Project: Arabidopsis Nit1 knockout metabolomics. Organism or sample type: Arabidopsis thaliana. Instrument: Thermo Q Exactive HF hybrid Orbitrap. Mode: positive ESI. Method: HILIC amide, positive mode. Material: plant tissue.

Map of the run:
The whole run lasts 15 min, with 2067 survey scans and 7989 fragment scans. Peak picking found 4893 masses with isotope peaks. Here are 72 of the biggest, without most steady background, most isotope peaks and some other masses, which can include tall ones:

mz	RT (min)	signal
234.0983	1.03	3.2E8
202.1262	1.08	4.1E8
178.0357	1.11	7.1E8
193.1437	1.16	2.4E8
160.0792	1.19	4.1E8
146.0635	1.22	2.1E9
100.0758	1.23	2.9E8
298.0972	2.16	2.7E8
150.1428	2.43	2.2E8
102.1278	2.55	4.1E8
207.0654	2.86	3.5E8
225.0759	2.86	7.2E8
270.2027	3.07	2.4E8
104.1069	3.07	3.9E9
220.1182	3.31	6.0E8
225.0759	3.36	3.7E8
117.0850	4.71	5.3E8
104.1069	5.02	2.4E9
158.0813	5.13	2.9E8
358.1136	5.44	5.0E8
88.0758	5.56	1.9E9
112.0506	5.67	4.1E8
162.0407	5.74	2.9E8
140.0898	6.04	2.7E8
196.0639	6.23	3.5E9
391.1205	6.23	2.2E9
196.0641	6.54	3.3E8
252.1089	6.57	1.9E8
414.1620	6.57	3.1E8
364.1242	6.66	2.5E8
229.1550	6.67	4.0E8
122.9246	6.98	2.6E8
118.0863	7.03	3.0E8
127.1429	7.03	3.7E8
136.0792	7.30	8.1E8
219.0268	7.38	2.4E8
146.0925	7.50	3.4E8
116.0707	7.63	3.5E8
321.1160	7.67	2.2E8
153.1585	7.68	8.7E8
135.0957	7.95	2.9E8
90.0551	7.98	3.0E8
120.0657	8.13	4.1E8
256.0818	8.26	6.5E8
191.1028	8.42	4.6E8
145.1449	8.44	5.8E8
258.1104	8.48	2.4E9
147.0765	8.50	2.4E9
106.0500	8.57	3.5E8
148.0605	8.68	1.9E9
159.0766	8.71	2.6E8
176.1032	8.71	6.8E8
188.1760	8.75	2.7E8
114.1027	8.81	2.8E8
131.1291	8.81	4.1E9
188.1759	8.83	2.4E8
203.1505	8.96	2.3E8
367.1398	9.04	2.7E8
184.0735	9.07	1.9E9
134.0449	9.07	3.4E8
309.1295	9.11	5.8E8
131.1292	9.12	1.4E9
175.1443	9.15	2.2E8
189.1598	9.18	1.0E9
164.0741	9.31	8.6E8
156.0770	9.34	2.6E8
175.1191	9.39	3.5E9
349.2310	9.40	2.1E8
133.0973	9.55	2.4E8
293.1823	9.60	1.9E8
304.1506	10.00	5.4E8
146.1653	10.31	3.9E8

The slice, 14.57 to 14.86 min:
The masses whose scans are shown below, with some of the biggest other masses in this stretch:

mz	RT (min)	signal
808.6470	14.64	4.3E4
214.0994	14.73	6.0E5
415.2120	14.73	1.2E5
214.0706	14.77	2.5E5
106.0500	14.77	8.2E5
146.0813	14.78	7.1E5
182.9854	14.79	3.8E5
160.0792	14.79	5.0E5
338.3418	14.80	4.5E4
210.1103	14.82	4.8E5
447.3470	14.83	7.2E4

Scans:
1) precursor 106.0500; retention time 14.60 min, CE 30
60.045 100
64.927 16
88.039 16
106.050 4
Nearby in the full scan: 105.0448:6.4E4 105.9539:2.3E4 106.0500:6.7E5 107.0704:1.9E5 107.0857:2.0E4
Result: [M+H]+ of C3H7NO3; best candidate, uncertain: SERINE, NC(CO)C(=O)O. Confidence 0.62.
Peak formulas, by exact mass: 106.050 = precursor | 88.039 = C3H6NO2+ loss of H2O | 60.045 = C2H6NO+ loss of CH2O2
Ranked candidates for C3H7NO3 [M+H]+: SERINE, NC(CO)C(=O)O: 0.62 | not listed: 0.38

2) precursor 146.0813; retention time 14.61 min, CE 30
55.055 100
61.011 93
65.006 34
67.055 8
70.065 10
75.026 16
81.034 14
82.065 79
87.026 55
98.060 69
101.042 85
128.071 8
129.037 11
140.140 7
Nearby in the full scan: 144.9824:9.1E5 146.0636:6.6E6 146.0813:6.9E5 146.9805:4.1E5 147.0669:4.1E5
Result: [M+H]+ of C6H11NO3; a weak lead is N-Isobutyrylglycine, CC(C)C(=O)NCC(=O)O or something close to it. The spectrum may be mixed.

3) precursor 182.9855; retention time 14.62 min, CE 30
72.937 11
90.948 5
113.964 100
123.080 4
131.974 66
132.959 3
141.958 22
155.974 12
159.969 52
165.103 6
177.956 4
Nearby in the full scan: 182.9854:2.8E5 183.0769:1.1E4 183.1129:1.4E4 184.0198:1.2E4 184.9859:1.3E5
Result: Likely inorganic or metal-containing ion. Confidence 0.80.

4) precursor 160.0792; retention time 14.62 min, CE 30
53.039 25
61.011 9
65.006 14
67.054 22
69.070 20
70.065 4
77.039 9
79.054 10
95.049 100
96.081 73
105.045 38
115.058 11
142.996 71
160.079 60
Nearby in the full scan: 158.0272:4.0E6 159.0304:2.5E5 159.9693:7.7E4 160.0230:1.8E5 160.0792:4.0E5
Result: [M+H]+ of C7H13NOS; best candidate, uncertain: 6-methylsulfinylhexanenitrile, C[S+]([O-])CCCCCC#N. Confidence 0.52.
Peak formulas, by exact mass: 160.079 = precursor | 115.058 = C6H11S+ loss of CH3NO | 96.081 = C6H10N+ loss of CH4OS | 95.049 = C6H7O+ | 79.054 = C6H7+ | 77.039 = C6H5+ | 69.070 = C5H9+ loss of C2H5NOS | 67.054 = C5H7+ loss of C2H7NOS | 65.006 = CH5OS+ loss of C6H9N | 61.011 = C2H5S+ loss of C5H9NO | 53.039 = C4H5+
Ranked candidates for C7H13NOS [M+H]+: 6-methylsulfinylhexanenitrile, C[S+]([O-])CCCCCC#N: 0.52 | 6-(methylthio)hexanenitrile oxide, CSCCCCCC#[N+][O-]: 0.07 | not listed: 0.41

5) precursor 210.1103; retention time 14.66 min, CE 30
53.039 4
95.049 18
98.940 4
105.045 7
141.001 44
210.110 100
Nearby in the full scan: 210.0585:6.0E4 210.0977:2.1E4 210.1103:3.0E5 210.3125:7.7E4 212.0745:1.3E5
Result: The ion is C9H17NNaO3+. This ion alone may not settle the call.

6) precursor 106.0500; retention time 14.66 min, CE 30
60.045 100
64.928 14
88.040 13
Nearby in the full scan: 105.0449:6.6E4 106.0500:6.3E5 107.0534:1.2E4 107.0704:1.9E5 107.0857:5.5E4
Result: [M+H]+ of C3H7NO3; best candidate, uncertain: SERINE, NC(CO)C(=O)O. Confidence 0.62. Likely class: Carboxylic acids and derivatives.
Peak formulas, by exact mass: 88.040 = C3H6NO2+ loss of H2O | 60.045 = C2H6NO+ loss of CH2O2
Ranked candidates for C3H7NO3 [M+H]+: SERINE, NC(CO)C(=O)O: 0.62 | not listed: 0.38

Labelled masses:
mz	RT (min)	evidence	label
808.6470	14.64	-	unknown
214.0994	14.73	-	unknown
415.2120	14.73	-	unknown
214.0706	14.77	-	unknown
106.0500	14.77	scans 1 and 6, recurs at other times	tentatively SERINE, C3H7NO3 [M+H]+ (perhaps background, or a peak's tail)
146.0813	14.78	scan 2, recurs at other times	tentatively N-Isobutyrylglycine or an isomer, C6H11NO3 [M+H]+ (the spectrum may be mixed) (perhaps background, or a peak's tail)
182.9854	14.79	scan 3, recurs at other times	probably an inorganic or metal-containing ion (perhaps background, or a peak's tail)
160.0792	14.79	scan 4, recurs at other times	tentatively 6-methylsulfinylhexanenitrile, C7H13NOS [M+H]+ (perhaps background, or a peak's tail)
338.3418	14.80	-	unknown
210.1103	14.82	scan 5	probably C9H17NNaO3+
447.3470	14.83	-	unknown